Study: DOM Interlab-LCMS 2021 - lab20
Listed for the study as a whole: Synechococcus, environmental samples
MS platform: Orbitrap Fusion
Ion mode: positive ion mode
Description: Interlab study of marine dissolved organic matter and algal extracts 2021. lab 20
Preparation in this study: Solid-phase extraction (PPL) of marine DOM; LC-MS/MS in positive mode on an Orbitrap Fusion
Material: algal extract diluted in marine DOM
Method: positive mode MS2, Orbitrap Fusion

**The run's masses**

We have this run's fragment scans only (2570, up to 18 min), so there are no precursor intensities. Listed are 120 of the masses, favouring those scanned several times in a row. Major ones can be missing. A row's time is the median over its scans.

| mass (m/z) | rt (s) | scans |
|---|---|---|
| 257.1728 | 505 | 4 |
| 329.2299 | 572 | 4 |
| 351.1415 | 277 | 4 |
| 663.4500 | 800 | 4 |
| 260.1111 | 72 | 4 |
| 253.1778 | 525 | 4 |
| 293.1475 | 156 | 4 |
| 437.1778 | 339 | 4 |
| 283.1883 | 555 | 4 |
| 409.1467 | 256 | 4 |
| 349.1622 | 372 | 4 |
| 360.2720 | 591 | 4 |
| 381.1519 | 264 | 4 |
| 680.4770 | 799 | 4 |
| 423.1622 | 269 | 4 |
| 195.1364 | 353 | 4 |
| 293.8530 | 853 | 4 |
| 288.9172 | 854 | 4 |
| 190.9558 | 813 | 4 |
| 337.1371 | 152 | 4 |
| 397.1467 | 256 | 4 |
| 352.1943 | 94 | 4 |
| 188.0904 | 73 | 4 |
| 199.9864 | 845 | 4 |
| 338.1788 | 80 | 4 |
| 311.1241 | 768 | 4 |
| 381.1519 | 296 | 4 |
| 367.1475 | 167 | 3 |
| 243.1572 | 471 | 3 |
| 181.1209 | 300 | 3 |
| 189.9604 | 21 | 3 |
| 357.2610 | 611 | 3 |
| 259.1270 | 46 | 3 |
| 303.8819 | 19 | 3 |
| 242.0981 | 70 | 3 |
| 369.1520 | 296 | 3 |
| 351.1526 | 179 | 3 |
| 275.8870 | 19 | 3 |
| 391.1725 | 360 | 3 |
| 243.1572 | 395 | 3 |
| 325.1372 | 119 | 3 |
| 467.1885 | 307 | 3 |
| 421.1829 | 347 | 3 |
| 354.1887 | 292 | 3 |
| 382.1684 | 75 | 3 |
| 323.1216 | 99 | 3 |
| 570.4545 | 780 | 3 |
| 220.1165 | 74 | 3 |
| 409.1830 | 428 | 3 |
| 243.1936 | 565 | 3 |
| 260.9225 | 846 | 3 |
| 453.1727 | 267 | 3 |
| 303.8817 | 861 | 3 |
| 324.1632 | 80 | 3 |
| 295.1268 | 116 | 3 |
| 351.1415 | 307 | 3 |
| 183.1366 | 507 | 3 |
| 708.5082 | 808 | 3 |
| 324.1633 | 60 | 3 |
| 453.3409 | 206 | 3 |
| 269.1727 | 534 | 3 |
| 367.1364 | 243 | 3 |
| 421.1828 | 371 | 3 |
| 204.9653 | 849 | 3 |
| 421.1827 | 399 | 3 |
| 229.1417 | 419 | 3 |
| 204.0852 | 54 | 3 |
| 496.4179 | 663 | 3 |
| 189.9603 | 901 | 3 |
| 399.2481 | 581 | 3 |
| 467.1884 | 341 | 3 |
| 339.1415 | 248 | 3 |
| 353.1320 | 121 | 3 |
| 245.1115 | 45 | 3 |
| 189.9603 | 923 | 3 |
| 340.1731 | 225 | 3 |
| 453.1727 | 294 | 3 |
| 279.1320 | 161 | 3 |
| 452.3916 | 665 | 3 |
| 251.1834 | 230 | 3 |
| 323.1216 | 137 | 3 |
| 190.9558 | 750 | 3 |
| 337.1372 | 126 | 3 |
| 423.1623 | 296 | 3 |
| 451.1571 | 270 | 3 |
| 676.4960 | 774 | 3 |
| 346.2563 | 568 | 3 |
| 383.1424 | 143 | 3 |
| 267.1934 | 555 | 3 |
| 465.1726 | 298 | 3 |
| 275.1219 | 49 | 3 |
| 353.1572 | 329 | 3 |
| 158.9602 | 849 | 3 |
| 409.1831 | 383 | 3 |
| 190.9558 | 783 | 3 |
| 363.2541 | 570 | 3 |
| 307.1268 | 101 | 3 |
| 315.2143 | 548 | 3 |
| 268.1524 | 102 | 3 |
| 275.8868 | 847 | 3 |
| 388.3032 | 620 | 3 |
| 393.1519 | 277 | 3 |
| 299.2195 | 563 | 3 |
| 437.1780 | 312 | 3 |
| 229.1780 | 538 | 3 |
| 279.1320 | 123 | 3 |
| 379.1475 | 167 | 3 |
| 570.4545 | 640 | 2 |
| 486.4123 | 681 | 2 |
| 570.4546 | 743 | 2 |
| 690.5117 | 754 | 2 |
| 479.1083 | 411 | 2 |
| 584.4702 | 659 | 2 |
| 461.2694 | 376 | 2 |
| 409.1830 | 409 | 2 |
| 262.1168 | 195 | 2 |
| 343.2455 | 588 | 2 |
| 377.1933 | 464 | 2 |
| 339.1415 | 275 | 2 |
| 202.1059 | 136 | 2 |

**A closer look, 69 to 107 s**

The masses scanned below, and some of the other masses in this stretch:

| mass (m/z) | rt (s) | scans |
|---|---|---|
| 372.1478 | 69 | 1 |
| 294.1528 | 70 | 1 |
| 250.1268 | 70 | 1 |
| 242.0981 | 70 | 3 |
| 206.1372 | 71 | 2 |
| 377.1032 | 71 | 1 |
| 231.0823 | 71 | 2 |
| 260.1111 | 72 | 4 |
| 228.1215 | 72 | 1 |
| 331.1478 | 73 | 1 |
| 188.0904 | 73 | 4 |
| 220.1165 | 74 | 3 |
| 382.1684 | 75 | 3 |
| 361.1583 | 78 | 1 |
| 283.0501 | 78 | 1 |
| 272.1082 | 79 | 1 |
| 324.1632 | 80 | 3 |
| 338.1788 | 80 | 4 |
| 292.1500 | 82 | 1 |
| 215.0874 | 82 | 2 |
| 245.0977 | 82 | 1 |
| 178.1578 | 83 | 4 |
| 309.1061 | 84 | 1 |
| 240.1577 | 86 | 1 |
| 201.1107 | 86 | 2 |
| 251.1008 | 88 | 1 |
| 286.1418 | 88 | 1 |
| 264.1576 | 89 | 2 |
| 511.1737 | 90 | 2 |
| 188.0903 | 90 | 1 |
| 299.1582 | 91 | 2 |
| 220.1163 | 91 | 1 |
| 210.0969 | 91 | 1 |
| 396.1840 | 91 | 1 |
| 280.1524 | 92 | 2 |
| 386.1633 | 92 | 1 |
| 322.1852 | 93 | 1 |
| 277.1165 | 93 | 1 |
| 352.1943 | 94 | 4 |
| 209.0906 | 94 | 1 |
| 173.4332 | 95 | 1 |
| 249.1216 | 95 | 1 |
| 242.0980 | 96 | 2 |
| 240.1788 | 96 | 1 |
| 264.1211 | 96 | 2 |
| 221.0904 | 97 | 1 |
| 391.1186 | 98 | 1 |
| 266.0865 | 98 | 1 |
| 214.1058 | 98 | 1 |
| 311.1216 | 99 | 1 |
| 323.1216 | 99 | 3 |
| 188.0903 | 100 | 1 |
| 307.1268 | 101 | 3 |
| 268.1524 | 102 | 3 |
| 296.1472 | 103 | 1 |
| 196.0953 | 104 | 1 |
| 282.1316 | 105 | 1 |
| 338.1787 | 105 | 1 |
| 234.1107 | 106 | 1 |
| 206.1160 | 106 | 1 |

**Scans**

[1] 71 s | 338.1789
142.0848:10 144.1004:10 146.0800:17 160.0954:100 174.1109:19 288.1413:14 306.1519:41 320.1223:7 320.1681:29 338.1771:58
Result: Ion formula C14H28NO8+; adduct and structure open. Confidence 1.00. Likely class: Organooxygen compounds.
Peak assignments:
338.1771 C14H28NO8+ precursor
320.1681 C14H26NO7+ loss of H2O
306.1519 C13H24NO7+ loss of CH4O
288.1413 C13H22NO6+
174.1109 C8H16NO3+ loss of C6H12O5
160.0954 C7H14NO3+ loss of C7H14O5
146.0800 C6H12NO3+ loss of C8H16O5
144.1004 C7H14NO2+ loss of C7H14O6
142.0848 C7H12NO2+ loss of C7H16O6

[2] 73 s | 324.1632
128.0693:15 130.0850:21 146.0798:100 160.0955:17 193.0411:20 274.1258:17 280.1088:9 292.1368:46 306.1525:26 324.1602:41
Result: C13H26NO8+; most likely C13H25NO8 as [M+H]+. No structure assigned. Confidence 0.94. Likely class: Organooxygen compounds.
Peak assignments:
324.1602 C13H26NO8+ precursor
306.1525 C13H24NO7+ loss of H2O
292.1368 C12H22NO7+ loss of CH4O
274.1258 C12H20NO6+
160.0955 C7H14NO3+ loss of C6H12O5
146.0798 C6H12NO3+ loss of C7H14O5
130.0850 C6H12NO2+ loss of C7H14O6
128.0693 C6H10NO2+ loss of C7H16O6

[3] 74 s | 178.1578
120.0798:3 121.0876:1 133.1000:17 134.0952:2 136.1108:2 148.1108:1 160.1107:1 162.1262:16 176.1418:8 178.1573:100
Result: C12H20N+; most likely C12H19N as [M+H]+. No structure assigned. Confidence 0.98. Likely class: Benzene and substituted derivatives.
Structure candidates for C12H19N [M+H]+, most likely first:
2,6-Diisopropylaniline, CC(C)c1cccc(C(C)C)c1N: 0.31
not listed: 0.69
Peak assignments:
178.1573 C12H20N+ precursor
162.1262 C11H16N+ loss of CH4
148.1108 C10H14N+ loss of C2H6
136.1108 C9H14N+ loss of C3H6
134.0952 C9H12N+ loss of C3H8
133.1000 C10H13+ loss of C2H7N
120.0798 C8H10N+ loss of C4H10

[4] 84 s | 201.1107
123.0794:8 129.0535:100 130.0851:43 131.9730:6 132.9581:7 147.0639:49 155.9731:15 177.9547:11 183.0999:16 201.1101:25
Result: Ion formula C10H17O4+; adduct and structure open. Confidence 0.97.
Peak assignments:
201.1101 C10H17O4+ precursor
183.0999 C10H15O3+ loss of H2O
147.0639 C6H11O4+ loss of C4H6
129.0535 C6H9O3+ loss of C4H8O
123.0794 C8H11O+ loss of C2H6O3

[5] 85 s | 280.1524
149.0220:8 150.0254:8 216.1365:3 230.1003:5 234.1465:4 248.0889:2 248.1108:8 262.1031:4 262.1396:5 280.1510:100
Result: Best ion formula, uncertain: C15H22NO4+. Confidence 0.81.
Peak assignments:
280.1510 C15H22NO4+ precursor
234.1465 C14H20NO2+ loss of CH2O2
216.1365 C14H18NO+ loss of CH2O2 + H2O
149.0220 C8H5O3+ loss of C7H17NO

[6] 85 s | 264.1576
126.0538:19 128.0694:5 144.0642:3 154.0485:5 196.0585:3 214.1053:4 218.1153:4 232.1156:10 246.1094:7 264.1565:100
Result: C15H22NO3+; most likely C15H21NO3 as [M+H]+. No structure assigned. Confidence 0.76.
Peak assignments:
264.1565 C15H22NO3+ precursor
218.1153 C13H16NO2+ loss of C2H6O
154.0485 C7H8NO3+ loss of C8H14
144.0642 C6H10NO3+ loss of C9H12
128.0694 C6H10NO2+ loss of C9H12O
126.0538 C6H8NO2+ loss of C9H14O

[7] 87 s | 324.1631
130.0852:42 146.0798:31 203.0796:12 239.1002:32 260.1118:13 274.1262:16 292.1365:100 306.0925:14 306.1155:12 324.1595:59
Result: C13H26NO8+; most likely C13H25NO8 as [M+H]+. No structure assigned. Confidence 0.92. Likely class: Organooxygen compounds.
Peak assignments:
324.1595 C13H26NO8+ precursor
292.1365 C12H22NO7+ loss of CH4O
274.1262 C12H20NO6+
146.0798 C6H12NO3+ loss of C7H14O5
130.0852 C6H12NO2+ loss of C7H14O6

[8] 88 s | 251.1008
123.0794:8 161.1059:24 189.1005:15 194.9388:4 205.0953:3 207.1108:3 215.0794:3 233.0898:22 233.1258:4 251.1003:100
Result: Ion formula C12H15N2O4+; adduct and structure open. Confidence 1.00.
Peak assignments:
251.1003 C12H15N2O4+ precursor
233.0898 C12H13N2O3+ loss of H2O
215.0794 C12H11N2O2+ loss of 2 H2O
207.1108 C11H15N2O2+ loss of CO2
205.0953 C11H13N2O2+ loss of CH2O2
189.1005 C11H13N2O+ loss of CH2O3
161.1059 C10H13N2+ loss of C2H2O4
123.0794 C8H11O+ loss of C4H4N2O3

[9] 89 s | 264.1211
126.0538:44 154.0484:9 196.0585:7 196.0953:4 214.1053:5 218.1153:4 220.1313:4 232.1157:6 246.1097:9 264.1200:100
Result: Ion formula C14H18NO4+; adduct and structure open. Confidence 0.99.
Peak assignments:
264.1200 C14H18NO4+ precursor
246.1097 C14H16NO3+ loss of H2O
220.1313 C13H18NO2+ loss of CO2
218.1153 C13H16NO2+ loss of CH2O2
214.1053 C10H16NO4+ loss of C4H2
196.0953 C10H14NO3+ loss of C4H4O
196.0585 C9H10NO4+ loss of C5H8
154.0484 C7H8NO3+ loss of C7H10O
126.0538 C6H8NO2+ loss of C8H10O2

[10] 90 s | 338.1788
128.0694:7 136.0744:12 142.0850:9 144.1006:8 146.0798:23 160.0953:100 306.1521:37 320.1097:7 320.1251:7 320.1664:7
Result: C14H28NO8+; most likely C14H27NO8 as [M+H]+. No structure assigned. Confidence 0.86. Likely class: Organooxygen compounds. A better scan would help confirm this.
Peak assignments:
306.1521 C13H24NO7+ loss of CH4O
160.0953 C7H14NO3+ loss of C7H14O5
146.0798 C6H12NO3+ loss of C8H16O5
144.1006 C7H14NO2+ loss of C7H14O6
142.0850 C7H12NO2+ loss of C7H16O6
136.0744 C8H10NO+
128.0694 C6H10NO2+

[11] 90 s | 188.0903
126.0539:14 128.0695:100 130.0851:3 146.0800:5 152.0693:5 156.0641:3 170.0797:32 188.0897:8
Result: Ion formula C8H14NO4+; adduct and structure open. Confidence 1.00.
Peak assignments:
188.0897 C8H14NO4+ precursor
170.0797 C8H12NO3+ loss of H2O
152.0693 C8H10NO2+ loss of 2 H2O
146.0800 C6H12NO3+ loss of C2H2O
128.0695 C6H10NO2+ loss of C2H4O2
126.0539 C6H8NO2+ loss of C2H6O2

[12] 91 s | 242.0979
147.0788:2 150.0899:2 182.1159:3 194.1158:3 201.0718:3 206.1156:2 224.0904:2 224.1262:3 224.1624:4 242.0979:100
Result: Ion formula C9H17NNaO5+; adduct and structure open. This ion alone may not settle the call.

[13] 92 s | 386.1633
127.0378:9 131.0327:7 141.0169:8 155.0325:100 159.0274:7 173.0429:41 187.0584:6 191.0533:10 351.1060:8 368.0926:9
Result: C14H28NO11+; most likely C14H24O11 as [M+NH4]+. No structure assigned. Confidence 0.99. Likely class: Organooxygen compounds.
Peak assignments:
191.0533 C7H11O6+ loss of C7H17NO5
187.0584 C8H11O5+
173.0429 C7H9O5+
159.0274 C6H7O5+
155.0325 C7H7O4+
141.0169 C6H5O4+
131.0327 C5H7O4+
127.0378 C6H7O3+

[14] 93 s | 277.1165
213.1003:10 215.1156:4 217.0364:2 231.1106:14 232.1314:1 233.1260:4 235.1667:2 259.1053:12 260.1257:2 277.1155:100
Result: Ion formula C14H17N2O4+; adduct and structure open. Confidence 1.00.
Peak assignments:
277.1155 C14H17N2O4+ precursor
259.1053 C14H15N2O3+ loss of H2O
233.1260 C13H17N2O2+ loss of CO2
231.1106 C13H15N2O2+ loss of CH2O2
215.1156 C13H15N2O+ loss of CH2O3
213.1003 C13H13N2O+ loss of CH2O2 + H2O

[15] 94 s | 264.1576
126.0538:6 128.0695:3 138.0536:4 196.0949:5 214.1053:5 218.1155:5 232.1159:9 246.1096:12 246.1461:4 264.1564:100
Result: Best ion formula, uncertain: C15H22NO3+. Confidence 0.75.
Peak assignments:
264.1564 C15H22NO3+ precursor
246.1461 C15H20NO2+ loss of H2O
218.1155 C13H16NO2+ loss of C2H6O
196.0949 C10H14NO3+ loss of C5H8
138.0536 C7H8NO2+ loss of C8H14O
128.0695 C6H10NO2+ loss of C9H12O
126.0538 C6H8NO2+ loss of C9H14O

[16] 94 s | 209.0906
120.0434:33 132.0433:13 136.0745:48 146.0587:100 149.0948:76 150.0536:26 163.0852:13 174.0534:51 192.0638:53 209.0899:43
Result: Tentatively Kynurenine, Nc1ccccc1C(=O)CC(N)C(=O)O or a related isomer (C10H12N2O3, [M+H]+). Confidence 0.63.
Structure candidates for C10H12N2O3 [M+H]+, most likely first:
Kynurenine, Nc1ccccc1C(=O)CC(N)C(=O)O: 0.11
not listed: 0.89
Peak assignments:
209.0899 C10H13N2O3+ precursor
192.0638 C10H10NO3+ loss of NH3
174.0534 C10H8NO2+ loss of H2O + NH3
163.0852 C9H11N2O+ loss of CH2O2
150.0536 C8H8NO2+ loss of C2H5NO
146.0587 C9H8NO+ loss of CH5NO2
136.0745 C8H10NO+ loss of C2H3NO2
132.0433 C8H6NO+ loss of C2H7NO2
120.0434 C7H6NO+ loss of C3H7NO2

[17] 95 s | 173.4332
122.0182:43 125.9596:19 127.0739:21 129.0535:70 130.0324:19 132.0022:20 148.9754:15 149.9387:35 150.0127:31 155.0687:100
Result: Unassigned.

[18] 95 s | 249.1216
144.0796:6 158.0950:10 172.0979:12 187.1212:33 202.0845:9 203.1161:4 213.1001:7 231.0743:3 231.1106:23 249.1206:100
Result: C13H17N2O3+; most likely C13H16N2O3 as [M+H]+. No structure assigned. Confidence 0.90.
Peak assignments:
249.1206 C13H17N2O3+ precursor
231.1106 C13H15N2O2+ loss of H2O
213.1001 C13H13N2O+ loss of 2 H2O
203.1161 C12H15N2O+ loss of CH2O2
202.0845 C12H12NO2+ loss of CH5NO
187.1212 C12H15N2+ loss of CH2O3
172.0979 C11H12N2+•
158.0950 C11H12N+ loss of C2H5NO3
144.0796 C10H10N+ loss of C3H7NO3

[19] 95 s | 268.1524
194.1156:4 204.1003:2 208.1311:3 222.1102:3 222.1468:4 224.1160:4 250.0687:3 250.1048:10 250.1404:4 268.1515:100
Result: Ion formula C14H22NO4+; adduct and structure open.

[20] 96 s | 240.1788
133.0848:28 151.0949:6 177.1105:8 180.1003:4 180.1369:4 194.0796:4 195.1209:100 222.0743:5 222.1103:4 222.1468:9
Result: Neutral losses: C2H7N to 195.1209. Low-mass fragments fit 151.0949 C6H15O4+.

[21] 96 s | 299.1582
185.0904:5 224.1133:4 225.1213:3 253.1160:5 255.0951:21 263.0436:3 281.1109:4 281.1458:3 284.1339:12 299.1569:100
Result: C14H23N2O5+; most likely C14H22N2O5 as [M+H]+. No structure assigned. Confidence 0.92.
Peak assignments:
299.1569 C14H23N2O5+ precursor
284.1339 C13H20N2O5+•
255.0951 C11H15N2O5+ loss of C3H8
253.1160 C12H17N2O4+ loss of C2H6O
225.1213 C11H17N2O3+ loss of C3H6O2
224.1133 C11H16N2O3+•
185.0904 C8H13N2O3+ loss of C6H10O2

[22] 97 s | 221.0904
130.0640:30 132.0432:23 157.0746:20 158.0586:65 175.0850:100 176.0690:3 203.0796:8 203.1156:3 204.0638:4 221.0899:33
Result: [M+H]+ of C11H12N2O3; best candidate, uncertain: Oxindolylalanine, NC(CC1C(=O)Nc2ccccc21)C(=O)O. Confidence 0.64. Likely class: Indoles and derivatives.
Structure candidates for C11H12N2O3 [M+H]+, most likely first:
Oxindolylalanine, NC(CC1C(=O)Nc2ccccc21)C(=O)O: 0.64
O=C(O)C1CC2c3ccccc3NOC2N1: 0.04
2-(3-amino-2-oxo-3,4-dihydro-1H-quinolin-4-yl)acetic acid, NC1C(=O)Nc2ccccc2C1CC(=O)O: 0.04
O=C(O)C1CC2(O)c3ccccc3NC2N1: 0.03
not listed: 0.25
Peak assignments:
221.0899 C11H13N2O3+ precursor
203.0796 C11H11N2O2+ loss of H2O
175.0850 C10H11N2O+ loss of CH2O2
158.0586 C10H8NO+ loss of CH5NO2
157.0746 C10H9N2+ loss of CH2O2 + H2O
132.0432 C8H6NO+ loss of C3H7NO2
130.0640 C9H8N+ loss of C2H5NO3

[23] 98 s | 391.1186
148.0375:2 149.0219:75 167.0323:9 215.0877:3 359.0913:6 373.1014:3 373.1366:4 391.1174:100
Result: C14H24NaO11+; most likely C14H24O11 as [M+Na]+. No structure assigned. Confidence 0.89. Likely class: Organooxygen compounds. This ion alone may not settle the call.
Peak assignments:
391.1174 C14H24NaO11+ precursor
359.0913 C13H20NaO10+ loss of CH4O
215.0877 C8H16NaO5+ loss of C6H8O6
167.0323 C8H7O4+
149.0219 C8H5O3+

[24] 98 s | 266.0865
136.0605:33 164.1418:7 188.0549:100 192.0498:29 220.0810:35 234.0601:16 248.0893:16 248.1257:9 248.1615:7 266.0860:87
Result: C10H12N5O4+; most likely C10H11N5O4 as [M+H]+. No structure assigned. Confidence 0.96. Likely class: Carboxylic acids and derivatives.
Structure candidates for C10H11N5O4 [M+H]+, most likely first:
COC(=O)CC(Nc1ncnc2nc[nH]c12)C(=O)O (in silico): 0.10
2-(7H-purin-6-ylamino)pentanedioic acid, O=C(O)CCC(Nc1ncnc2nc[nH]c12)C(=O)O: 0.04
not listed: 0.86
Peak assignments:
266.0860 C10H12N5O4+ precursor
234.0601 C9H8N5O3+ loss of CH4O
220.0810 C9H10N5O2+ loss of CH2O2
192.0498 C7H6N5O2+ loss of C3H6O2
188.0549 C8H6N5O+ loss of C2H6O3
136.0605 C5H6N5+ loss of C5H6O4

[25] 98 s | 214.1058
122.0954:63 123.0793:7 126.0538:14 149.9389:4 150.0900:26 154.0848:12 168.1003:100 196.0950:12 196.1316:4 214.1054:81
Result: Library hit: kainic acid; C10H15NO4; [M+H]+; C(=O)(O)CC1C(C(=C)C)CNC1C(=O)O. Compound class: Carboxylic acids and derivatives.
Peak assignments:
214.1054 C10H16NO4+ precursor
196.0950 C10H14NO3+ loss of H2O
168.1003 C9H14NO2+ loss of CH2O2
154.0848 C8H12NO2+ loss of C2H4O2
150.0900 C9H12NO+ loss of CH2O2 + H2O
126.0538 C6H8NO2+ loss of C4H8O2
123.0793 C8H11O+ loss of C2H5NO3
122.0954 C8H12N+ loss of C2H4O4

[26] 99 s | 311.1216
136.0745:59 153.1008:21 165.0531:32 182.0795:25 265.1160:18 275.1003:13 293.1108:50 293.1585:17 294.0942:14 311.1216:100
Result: Tentatively NC(=O)CCC(NC(Cc1ccc(O)cc1)C(=O)O)C(=O)O or a related isomer (C14H18N2O6, [M+H]+). Confidence 0.53. Likely class: Carboxylic acids and derivatives.
Structure candidates for C14H18N2O6 [M+H]+, most likely first:
NC(=O)CCC(NC(Cc1ccc(O)cc1)C(=O)O)C(=O)O: 0.16
not listed: 0.84
Peak assignments:
311.1216 C14H19N2O6+ precursor
294.0942 C14H16NO6+ loss of NH3
293.1108 C14H17N2O5+ loss of H2O
275.1003 C14H15N2O4+ loss of 2 H2O
265.1160 C13H17N2O4+ loss of CH2O2
182.0795 C9H12NO3+ loss of C5H7NO3
165.0531 C9H9O3+ loss of C5H10N2O3
153.1008 C8H13N2O+ loss of C6H6O5
136.0745 C8H10NO+ loss of C6H9NO5

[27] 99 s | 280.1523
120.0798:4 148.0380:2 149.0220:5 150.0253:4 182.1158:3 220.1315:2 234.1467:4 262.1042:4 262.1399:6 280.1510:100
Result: Ion formula C15H22NO4+; adduct and structure open. Confidence 0.93.
Peak assignments:
280.1510 C15H22NO4+ precursor
234.1467 C14H20NO2+ loss of CH2O2
220.1315 C13H18NO2+ loss of C2H4O2
182.1158 C10H16NO2+ loss of C5H6O2
149.0220 C8H5O3+ loss of C7H17NO
148.0380 C8H6NO2+ loss of C7H16O2
120.0798 C8H10N+ loss of C7H12O4

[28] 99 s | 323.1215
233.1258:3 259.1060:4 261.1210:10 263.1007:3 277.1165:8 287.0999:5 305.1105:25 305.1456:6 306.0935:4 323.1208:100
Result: Ion formula C15H19N2O6+; adduct and structure open. Confidence 0.99.
Peak assignments:
323.1208 C15H19N2O6+ precursor
306.0935 C15H16NO6+ loss of NH3
305.1105 C15H17N2O5+ loss of H2O
287.0999 C15H15N2O4+ loss of 2 H2O
277.1165 C14H17N2O4+ loss of CH2O2
263.1007 C13H15N2O4+ loss of C2H4O2
261.1210 C14H17N2O3+ loss of CH2O3
259.1060 C14H15N2O3+ loss of CH2O2 + H2O
233.1258 C13H17N2O2+ loss of C2H2O4

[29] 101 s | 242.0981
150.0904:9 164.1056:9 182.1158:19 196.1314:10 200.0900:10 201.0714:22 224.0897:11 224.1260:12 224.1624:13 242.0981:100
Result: Ion formula C9H17NNaO5+; adduct and structure open. This ion alone may not settle the call.

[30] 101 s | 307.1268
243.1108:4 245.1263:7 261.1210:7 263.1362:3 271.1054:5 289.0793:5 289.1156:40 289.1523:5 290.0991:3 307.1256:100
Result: Ion formula C15H19N2O5+; adduct and structure open. Confidence 0.99.
Peak assignments:
307.1256 C15H19N2O5+ precursor
290.0991 C15H16NO5+ loss of NH3
289.1156 C15H17N2O4+ loss of H2O
271.1054 C15H15N2O3+ loss of 2 H2O
263.1362 C14H19N2O3+ loss of CO2
261.1210 C14H17N2O3+ loss of CH2O2
245.1263 C14H17N2O2+ loss of CH2O3
243.1108 C14H15N2O2+ loss of CH2O2 + H2O

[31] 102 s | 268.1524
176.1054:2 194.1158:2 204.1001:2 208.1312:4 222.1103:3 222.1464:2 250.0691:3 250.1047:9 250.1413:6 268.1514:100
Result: Ion formula C14H22NO4+; adduct and structure open. Confidence 0.94.
Peak assignments:
268.1514 C14H22NO4+ precursor
250.1413 C14H20NO3+ loss of H2O
222.1464 C13H20NO2+ loss of CH2O2
222.1103 C12H16NO3+ loss of C2H6O
208.1312 C12H18NO2+ loss of C2H4O2
204.1001 C12H14NO2+
194.1158 C11H16NO2+ loss of C3H6O2
176.1054 C11H14NO+ loss of C3H8O3

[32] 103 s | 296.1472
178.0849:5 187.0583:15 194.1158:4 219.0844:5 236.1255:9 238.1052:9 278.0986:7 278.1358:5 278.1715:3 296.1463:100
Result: C15H22NO5+; most likely C15H21NO5 as [M+H]+. No structure assigned. Confidence 0.84.
Peak assignments:
296.1463 C15H22NO5+ precursor
278.1358 C15H20NO4+ loss of H2O
238.1052 C12H16NO4+ loss of C3H6O
236.1255 C13H18NO3+ loss of C2H4O2
194.1158 C11H16NO2+ loss of C4H6O3
187.0583 C8H11O5+ loss of C7H11N
178.0849 C10H12NO2+ loss of C5H10O3

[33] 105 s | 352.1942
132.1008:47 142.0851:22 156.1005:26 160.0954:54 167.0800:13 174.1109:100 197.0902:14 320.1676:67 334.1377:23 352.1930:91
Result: Best ion formula, uncertain: C15H30NO8+. Confidence 0.52.
Peak assignments:
352.1930 C15H30NO8+ precursor
320.1676 C14H26NO7+ loss of CH4O
174.1109 C8H16NO3+ loss of C7H14O5
160.0954 C7H14NO3+ loss of C8H16O5
156.1005 C8H14NO2+ loss of C7H16O6
142.0851 C7H12NO2+
132.1008 C6H14NO2+

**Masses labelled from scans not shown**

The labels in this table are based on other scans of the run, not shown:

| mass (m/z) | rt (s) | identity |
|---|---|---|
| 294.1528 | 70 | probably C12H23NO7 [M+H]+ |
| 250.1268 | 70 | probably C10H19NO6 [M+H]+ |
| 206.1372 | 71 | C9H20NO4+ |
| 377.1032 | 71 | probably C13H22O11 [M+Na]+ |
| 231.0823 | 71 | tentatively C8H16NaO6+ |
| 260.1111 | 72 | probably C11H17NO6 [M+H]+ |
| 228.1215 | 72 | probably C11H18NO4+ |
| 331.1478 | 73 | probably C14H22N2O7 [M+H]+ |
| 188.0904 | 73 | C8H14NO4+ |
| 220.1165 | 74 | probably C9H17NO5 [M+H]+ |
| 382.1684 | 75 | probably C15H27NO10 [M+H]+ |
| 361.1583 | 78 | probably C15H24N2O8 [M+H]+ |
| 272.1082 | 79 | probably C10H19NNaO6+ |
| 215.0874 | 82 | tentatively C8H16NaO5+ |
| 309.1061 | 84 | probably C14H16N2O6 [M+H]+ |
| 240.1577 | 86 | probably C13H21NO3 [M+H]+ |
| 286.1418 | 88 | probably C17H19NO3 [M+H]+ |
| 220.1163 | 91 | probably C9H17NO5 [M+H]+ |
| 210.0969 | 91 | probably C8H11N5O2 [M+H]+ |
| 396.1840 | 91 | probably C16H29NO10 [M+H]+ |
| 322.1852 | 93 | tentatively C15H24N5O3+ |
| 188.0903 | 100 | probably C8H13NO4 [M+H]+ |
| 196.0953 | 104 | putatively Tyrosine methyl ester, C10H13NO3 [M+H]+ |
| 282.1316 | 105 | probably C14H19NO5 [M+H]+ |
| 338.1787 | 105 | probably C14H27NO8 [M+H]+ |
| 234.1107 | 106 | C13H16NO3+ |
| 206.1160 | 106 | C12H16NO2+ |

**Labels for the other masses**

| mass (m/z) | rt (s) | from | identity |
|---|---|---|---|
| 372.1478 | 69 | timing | probably [M+NH4]+ of the molecule that gives 377.1032 (C13H22O11) |
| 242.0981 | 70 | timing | probably [M+Na]+ of the molecule that gives 220.1165 (C9H17NO5) |
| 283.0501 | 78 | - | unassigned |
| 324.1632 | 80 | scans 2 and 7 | probably C13H25NO8 [M+H]+ |
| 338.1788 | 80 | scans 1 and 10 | probably C14H27NO8 [M+H]+ |
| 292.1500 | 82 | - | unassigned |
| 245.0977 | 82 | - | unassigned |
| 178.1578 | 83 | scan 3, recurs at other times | probably C12H19N [M+H]+ (perhaps background, or a peak's tail) |
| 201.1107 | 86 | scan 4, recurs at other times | C10H17O4+ (perhaps background, or a peak's tail) |
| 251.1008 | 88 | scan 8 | C12H15N2O4+ |
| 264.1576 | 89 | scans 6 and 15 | probably C15H21NO3 [M+H]+ |
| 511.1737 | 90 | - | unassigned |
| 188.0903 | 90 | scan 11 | C8H14NO4+ |
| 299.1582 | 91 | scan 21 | probably C14H22N2O5 [M+H]+ |
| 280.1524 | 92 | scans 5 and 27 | tentatively C15H22NO4+ |
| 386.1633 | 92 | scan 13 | probably C14H24O11 [M+NH4]+ |
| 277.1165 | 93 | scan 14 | C14H17N2O4+ |
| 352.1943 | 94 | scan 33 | tentatively C15H30NO8+ |
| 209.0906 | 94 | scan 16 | tentatively Kynurenine or an isomer, C10H12N2O3 [M+H]+ |
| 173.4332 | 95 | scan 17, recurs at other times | unassigned (perhaps background, or a peak's tail) |
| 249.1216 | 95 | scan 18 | probably C13H16N2O3 [M+H]+ |
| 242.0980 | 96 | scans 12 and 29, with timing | probably [M+Na]+ of the molecule that gives 220.1163 (C9H17NO5) |
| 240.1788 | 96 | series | probably an ethoxylated polymer, in a series with steps of C2H4O |
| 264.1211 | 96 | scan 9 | C14H18NO4+ |
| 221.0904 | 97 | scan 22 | tentatively Oxindolylalanine, C11H12N2O3 [M+H]+ |
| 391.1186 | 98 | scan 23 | probably C14H24O11 [M+Na]+ |
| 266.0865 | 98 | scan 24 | probably C10H11N5O4 [M+H]+ |
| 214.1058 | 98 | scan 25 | putatively kainic acid, C10H15NO4 [M+H]+ |
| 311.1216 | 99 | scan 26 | tentatively NC(=O)CCC(NC(Cc1ccc(O)cc1)C(=O)O)C(=O)O or an isomer, C14H18N2O6 [M+H]+ |
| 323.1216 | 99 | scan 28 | C15H19N2O6+ |
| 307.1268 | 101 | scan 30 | C15H19N2O5+ |
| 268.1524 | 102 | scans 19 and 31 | probably C14H22NO4+ |
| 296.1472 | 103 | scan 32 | probably C15H21NO5 [M+H]+ |

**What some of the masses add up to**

- At 71 s, 2 masses probably come from one molecule, C13H22O11: 377.1032 [M+Na]+ and 372.1478 [M+NH4]+.
- At 74 s, 2 masses probably come from one molecule, C9H17NO5: 220.1165 [M+H]+ and 242.0981 [M+Na]+.
- At 91 s, 2 masses probably come from one molecule, C9H17NO5: 220.1163 [M+H]+ and 242.0980 [M+Na]+.